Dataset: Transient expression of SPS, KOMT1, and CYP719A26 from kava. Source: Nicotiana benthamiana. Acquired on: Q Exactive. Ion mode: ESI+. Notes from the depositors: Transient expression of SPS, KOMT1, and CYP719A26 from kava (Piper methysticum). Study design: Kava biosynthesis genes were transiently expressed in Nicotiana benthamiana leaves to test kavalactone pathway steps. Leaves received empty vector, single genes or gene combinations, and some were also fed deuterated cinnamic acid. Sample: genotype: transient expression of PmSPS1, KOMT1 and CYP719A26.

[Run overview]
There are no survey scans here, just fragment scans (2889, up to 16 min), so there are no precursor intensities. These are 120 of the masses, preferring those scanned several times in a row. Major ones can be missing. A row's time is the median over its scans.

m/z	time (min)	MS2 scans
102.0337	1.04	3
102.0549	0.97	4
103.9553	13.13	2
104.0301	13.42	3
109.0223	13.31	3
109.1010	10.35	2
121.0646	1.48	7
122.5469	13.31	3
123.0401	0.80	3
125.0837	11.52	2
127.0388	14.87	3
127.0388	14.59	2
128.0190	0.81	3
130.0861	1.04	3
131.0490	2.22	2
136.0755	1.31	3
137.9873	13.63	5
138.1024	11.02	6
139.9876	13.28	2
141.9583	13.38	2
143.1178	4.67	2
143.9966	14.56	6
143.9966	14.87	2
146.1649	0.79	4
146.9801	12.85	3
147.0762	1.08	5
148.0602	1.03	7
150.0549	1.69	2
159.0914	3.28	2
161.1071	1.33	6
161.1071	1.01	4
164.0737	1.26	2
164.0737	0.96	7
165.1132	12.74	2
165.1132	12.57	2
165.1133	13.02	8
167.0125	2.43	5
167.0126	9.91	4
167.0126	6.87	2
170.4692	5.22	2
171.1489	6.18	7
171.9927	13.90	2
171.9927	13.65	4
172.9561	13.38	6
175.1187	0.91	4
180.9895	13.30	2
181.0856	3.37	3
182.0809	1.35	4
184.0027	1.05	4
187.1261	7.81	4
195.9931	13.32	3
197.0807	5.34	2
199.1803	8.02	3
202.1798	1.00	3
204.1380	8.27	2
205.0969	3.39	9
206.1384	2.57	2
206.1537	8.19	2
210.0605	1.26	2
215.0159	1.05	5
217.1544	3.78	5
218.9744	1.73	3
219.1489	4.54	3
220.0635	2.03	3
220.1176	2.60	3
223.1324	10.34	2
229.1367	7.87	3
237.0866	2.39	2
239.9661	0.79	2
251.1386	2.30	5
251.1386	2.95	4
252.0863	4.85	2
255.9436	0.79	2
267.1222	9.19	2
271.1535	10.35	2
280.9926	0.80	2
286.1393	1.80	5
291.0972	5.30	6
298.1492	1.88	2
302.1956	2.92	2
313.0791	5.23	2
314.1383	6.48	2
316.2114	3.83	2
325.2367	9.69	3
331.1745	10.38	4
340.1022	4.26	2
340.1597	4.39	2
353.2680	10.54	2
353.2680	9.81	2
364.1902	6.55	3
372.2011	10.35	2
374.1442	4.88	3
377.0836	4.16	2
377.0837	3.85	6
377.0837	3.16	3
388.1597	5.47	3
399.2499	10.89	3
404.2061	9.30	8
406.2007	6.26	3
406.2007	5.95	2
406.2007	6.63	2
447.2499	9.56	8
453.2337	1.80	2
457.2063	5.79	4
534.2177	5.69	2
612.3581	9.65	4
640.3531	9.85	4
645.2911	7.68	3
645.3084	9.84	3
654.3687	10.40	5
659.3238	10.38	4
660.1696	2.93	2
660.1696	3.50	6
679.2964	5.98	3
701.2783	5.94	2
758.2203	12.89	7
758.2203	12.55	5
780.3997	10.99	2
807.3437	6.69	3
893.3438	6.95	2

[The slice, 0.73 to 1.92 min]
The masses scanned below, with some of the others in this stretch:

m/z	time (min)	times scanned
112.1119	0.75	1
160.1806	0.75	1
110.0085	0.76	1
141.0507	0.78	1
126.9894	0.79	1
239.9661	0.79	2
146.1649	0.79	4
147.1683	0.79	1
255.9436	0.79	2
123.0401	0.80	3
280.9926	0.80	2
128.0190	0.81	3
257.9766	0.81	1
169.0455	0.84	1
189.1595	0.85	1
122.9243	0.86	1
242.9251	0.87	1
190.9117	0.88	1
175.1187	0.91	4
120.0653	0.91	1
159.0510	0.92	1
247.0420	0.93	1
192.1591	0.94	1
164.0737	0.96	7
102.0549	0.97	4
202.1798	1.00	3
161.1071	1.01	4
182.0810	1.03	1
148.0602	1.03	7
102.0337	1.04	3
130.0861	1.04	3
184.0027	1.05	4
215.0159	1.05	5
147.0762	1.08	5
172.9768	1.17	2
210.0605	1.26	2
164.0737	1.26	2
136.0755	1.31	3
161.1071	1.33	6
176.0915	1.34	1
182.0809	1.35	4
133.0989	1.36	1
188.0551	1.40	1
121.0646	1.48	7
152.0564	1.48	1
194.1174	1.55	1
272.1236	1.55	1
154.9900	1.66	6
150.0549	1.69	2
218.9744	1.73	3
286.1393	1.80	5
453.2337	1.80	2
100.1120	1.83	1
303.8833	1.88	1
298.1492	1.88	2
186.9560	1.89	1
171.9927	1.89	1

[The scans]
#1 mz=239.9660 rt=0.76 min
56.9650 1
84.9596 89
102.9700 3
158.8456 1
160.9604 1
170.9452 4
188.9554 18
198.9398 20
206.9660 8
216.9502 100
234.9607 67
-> Reads as inorganic or metal-containing ion. Estimated probability 0.80.

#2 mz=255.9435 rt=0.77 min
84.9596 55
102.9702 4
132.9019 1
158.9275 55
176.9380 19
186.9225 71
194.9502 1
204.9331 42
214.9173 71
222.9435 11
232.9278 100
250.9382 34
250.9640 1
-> Reads as inorganic or metal-containing ion. Estimated probability 0.80.

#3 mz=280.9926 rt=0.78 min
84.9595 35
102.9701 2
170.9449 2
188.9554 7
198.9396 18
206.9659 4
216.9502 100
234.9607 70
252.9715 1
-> Reads as inorganic or metal-containing ion. Estimated probability 0.80.

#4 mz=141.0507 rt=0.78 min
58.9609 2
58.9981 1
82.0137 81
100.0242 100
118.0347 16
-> Probably not a sample metabolite as such: magnesium adduct ion, MgC4H9N2O2+. Estimated probability 0.66.

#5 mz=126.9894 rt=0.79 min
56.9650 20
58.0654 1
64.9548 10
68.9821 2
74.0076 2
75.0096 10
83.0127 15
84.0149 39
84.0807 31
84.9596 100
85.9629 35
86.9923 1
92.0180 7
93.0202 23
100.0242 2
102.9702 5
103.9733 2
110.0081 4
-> Formula: undetermined. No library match.

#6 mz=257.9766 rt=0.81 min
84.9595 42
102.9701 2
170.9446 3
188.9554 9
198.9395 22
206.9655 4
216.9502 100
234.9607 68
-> Reads as inorganic or metal-containing ion. Estimated probability 0.80.

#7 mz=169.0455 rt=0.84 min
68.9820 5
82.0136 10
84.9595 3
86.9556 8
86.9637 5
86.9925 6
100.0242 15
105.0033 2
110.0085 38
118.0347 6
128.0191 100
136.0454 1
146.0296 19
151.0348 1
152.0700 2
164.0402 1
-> Probably not a sample metabolite as such: magnesium adduct ion, MgC5H9N2O3+. Estimated probability 0.93.

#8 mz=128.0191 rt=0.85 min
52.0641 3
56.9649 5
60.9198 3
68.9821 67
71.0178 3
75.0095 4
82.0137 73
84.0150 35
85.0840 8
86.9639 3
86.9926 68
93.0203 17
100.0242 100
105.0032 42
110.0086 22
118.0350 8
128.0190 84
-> Probably not a sample metabolite as such: magnesium adduct ion, MgC3H6NO3+. Estimated probability 0.69.

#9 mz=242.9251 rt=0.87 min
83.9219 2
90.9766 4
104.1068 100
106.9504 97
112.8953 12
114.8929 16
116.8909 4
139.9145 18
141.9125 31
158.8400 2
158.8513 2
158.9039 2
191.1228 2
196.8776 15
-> Reads as inorganic or metal-containing ion. Estimated probability 0.80.

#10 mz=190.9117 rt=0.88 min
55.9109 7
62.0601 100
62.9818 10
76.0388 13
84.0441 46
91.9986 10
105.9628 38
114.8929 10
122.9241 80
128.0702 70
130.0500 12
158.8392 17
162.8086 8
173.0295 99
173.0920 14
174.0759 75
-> Probably not a sample metabolite as such: salt cluster ion, C2H2O4NaK2+. A better scan would help confirm this. Estimated probability 0.92.

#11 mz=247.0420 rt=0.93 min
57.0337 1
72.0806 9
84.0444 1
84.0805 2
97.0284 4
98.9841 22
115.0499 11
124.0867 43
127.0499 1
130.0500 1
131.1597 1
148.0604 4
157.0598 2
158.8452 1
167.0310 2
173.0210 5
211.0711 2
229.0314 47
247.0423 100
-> Neutral losses: H2O to 229.0314. Fragments with one fitting formula: 115.0499 C4H7N2O2+, 97.0284 C5H5O2+. Formula: undetermined. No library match.

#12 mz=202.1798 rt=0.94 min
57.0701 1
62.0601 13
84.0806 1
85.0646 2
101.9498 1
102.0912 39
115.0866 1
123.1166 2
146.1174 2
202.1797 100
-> [M+H]+ of C11H23NO2, probably 4-Hydroxy-1-(2-hydroxyethyl)-2,2,6,6-tetramethylpiperidine, CC1(C)CC(O)CC(C)(C)N1CCO. Estimated probability 0.78. Likely class: Piperidines.
Structure candidates for C11H23NO2 [M+H]+, most likely first: 4-Hydroxy-1-(2-hydroxyethyl)-2,2,6,6-tetramethylpiperidine, CC1(C)CC(O)CC(C)(C)N1CCO (0.78); 1-(2-hydroxyethyl)-2,2,5,6-tetramethylpiperidin-4-ol, CC1C(O)CC(C)(C)N(CCO)C1C (0.04); 1-(2-hydroxyethyl)-2,2,5,5-tetramethylpiperidin-4-ol, CC1(C)CN(CCO)C(C)(C)CC1O (0.04); not listed (0.14)
Assigned peaks: 62.0601: C2H8NO+; 85.0646: C5H9O+; 102.0912: C5H12NO+; 123.1166: C9H15+; 146.1174: C7H16NO2+ (C4H8 lost); 202.1797: precursor

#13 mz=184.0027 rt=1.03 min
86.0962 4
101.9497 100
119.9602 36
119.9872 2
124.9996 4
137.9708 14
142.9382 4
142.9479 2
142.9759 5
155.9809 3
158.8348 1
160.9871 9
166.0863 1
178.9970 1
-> Reads as inorganic or metal-containing ion. Estimated probability 0.80.

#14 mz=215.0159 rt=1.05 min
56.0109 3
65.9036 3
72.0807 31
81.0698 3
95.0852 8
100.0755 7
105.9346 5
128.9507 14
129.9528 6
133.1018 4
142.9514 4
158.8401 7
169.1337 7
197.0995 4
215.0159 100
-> Tentative composition C6H8NaO7+. This ion alone may not settle the call.

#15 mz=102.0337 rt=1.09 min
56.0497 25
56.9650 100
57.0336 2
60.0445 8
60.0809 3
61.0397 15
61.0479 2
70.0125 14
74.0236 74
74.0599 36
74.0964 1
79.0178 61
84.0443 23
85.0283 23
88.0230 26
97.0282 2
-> Formula: undetermined. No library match.

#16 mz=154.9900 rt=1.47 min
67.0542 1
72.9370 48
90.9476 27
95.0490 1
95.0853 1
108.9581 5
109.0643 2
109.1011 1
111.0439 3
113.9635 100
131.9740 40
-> Reads as inorganic or metal-containing ion. Estimated probability 0.80.

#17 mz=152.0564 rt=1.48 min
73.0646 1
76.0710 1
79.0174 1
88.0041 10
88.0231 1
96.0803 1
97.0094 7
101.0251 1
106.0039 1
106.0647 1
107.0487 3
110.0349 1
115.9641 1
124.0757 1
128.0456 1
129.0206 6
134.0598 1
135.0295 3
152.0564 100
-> Ion formula C5H6N5O+; adduct and structure open. A better scan would help confirm this.

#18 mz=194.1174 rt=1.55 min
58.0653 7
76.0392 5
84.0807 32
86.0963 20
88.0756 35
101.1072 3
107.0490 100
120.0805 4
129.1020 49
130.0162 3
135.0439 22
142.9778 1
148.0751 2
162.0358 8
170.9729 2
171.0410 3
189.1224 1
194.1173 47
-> Likely formula C11H15NO2 ([M+H]+, ion C11H16NO2+). Estimated probability 0.86.
Assigned peaks: 58.0653: C3H8N+; 76.0392: C2H6NO2+; 84.0807: C5H10N+; 86.0963: C5H12N+; 88.0756: C4H10NO+; 107.0490: C7H7O+ (C4H9NO lost); 120.0805: C8H10N+ (C3H6O2 lost); 135.0439: C8H7O2+ (C3H9N lost); 194.1173: precursor

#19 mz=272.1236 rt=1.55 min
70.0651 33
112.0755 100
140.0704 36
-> Likely formula C11H17N3O5 ([M+H]+, ion C11H18N3O5+). Estimated probability 0.90.
Assigned peaks: 70.0651: C4H8N+; 112.0755: C6H10NO+; 140.0704: C7H10NO2+

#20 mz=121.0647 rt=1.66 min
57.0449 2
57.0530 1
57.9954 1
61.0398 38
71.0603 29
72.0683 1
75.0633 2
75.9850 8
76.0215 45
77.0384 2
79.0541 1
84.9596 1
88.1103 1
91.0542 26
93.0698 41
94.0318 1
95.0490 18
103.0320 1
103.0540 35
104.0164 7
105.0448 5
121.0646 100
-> Ion formula C8H9O+; adduct and structure open.

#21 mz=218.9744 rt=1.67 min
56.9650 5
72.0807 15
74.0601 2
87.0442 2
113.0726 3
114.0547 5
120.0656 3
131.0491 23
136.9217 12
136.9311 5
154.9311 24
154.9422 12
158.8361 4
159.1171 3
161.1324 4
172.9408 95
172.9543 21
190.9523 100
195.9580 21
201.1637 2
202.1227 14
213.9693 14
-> Reads as inorganic or metal-containing ion. Estimated probability 0.80.

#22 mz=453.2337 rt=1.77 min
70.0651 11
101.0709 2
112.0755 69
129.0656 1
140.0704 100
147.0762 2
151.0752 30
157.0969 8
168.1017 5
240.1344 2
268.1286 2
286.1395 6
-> Tentative formulas, best first: C21H33N4O7+ 0.59. If right, neutral C21H32N4O7, [M+H]+. Assuming C21H33N4O7+: fragments: 286.1395 C12H20N3O5+, 168.1017 C9H14NO2+, 157.0969 C7H13N2O2+, 151.0752 C9H11O2+, 140.0704 C7H10NO2+, 112.0755 C6H10NO+, 70.0651 C4H8N+. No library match.

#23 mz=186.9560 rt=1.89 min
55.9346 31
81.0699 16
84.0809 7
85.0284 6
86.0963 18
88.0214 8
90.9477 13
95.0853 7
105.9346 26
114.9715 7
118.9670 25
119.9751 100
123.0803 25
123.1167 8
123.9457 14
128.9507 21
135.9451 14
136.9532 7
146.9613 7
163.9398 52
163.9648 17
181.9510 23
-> Reads as inorganic or metal-containing ion. Estimated probability 0.80.

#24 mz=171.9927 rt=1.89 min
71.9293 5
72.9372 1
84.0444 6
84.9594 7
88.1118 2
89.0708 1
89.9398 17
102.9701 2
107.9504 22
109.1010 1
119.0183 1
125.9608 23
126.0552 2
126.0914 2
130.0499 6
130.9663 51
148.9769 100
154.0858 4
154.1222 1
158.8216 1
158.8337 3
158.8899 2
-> Reads as inorganic or metal-containing ion. Estimated probability 0.80.

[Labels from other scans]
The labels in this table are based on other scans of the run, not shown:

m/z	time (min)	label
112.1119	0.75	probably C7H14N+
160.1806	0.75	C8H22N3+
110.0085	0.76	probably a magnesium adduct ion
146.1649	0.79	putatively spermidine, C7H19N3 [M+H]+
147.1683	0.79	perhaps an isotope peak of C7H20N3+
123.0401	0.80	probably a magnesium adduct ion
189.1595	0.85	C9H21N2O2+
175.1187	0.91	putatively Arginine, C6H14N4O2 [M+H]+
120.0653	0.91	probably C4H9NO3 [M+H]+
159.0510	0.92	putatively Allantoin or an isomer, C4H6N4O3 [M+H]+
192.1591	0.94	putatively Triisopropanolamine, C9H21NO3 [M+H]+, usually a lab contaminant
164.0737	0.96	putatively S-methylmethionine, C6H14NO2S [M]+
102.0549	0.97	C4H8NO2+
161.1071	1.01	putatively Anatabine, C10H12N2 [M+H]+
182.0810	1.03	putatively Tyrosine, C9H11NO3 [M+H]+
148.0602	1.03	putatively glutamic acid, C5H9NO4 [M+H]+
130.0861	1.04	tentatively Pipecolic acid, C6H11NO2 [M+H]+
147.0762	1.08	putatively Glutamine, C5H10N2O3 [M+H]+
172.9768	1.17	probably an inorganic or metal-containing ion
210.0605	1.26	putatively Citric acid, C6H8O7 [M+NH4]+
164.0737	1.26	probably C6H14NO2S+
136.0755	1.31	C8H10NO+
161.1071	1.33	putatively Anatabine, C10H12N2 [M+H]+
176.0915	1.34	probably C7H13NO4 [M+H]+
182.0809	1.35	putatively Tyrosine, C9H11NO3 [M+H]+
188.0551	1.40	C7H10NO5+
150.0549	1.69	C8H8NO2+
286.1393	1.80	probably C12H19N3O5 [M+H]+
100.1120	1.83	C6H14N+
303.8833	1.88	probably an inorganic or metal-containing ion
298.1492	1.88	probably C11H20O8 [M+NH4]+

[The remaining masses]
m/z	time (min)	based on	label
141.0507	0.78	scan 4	probably a magnesium adduct ion
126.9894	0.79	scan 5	unlabelled
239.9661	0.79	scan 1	probably an inorganic or metal-containing ion
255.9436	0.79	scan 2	probably an inorganic or metal-containing ion
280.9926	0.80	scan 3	probably an inorganic or metal-containing ion
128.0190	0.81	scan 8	probably a magnesium adduct ion
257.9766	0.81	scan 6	probably an inorganic or metal-containing ion
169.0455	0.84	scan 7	probably a magnesium adduct ion
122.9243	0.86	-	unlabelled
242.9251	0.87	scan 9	probably an inorganic or metal-containing ion
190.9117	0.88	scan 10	probably a salt cluster ion
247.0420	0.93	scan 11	unlabelled
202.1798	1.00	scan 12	likely 4-Hydroxy-1-(2-hydroxyethyl)-2,2,6,6-tetramethylpiperidine, C11H23NO2 [M+H]+, usually a lab contaminant
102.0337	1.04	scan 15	unlabelled
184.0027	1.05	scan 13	probably an inorganic or metal-containing ion
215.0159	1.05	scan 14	tentatively C6H8NaO7+
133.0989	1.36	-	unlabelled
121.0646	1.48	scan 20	probably C8H9O+
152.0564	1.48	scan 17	probably C5H6N5O+
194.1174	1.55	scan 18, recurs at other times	probably C11H15NO2 [M+H]+ (perhaps background, or a peak's tail)
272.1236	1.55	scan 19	probably C11H17N3O5 [M+H]+
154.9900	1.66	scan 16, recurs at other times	probably an inorganic or metal-containing ion (perhaps background, or a peak's tail)
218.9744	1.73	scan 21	probably an inorganic or metal-containing ion
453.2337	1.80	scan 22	unlabelled
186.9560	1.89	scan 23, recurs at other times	probably an inorganic or metal-containing ion (perhaps background, or a peak's tail)
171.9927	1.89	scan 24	probably an inorganic or metal-containing ion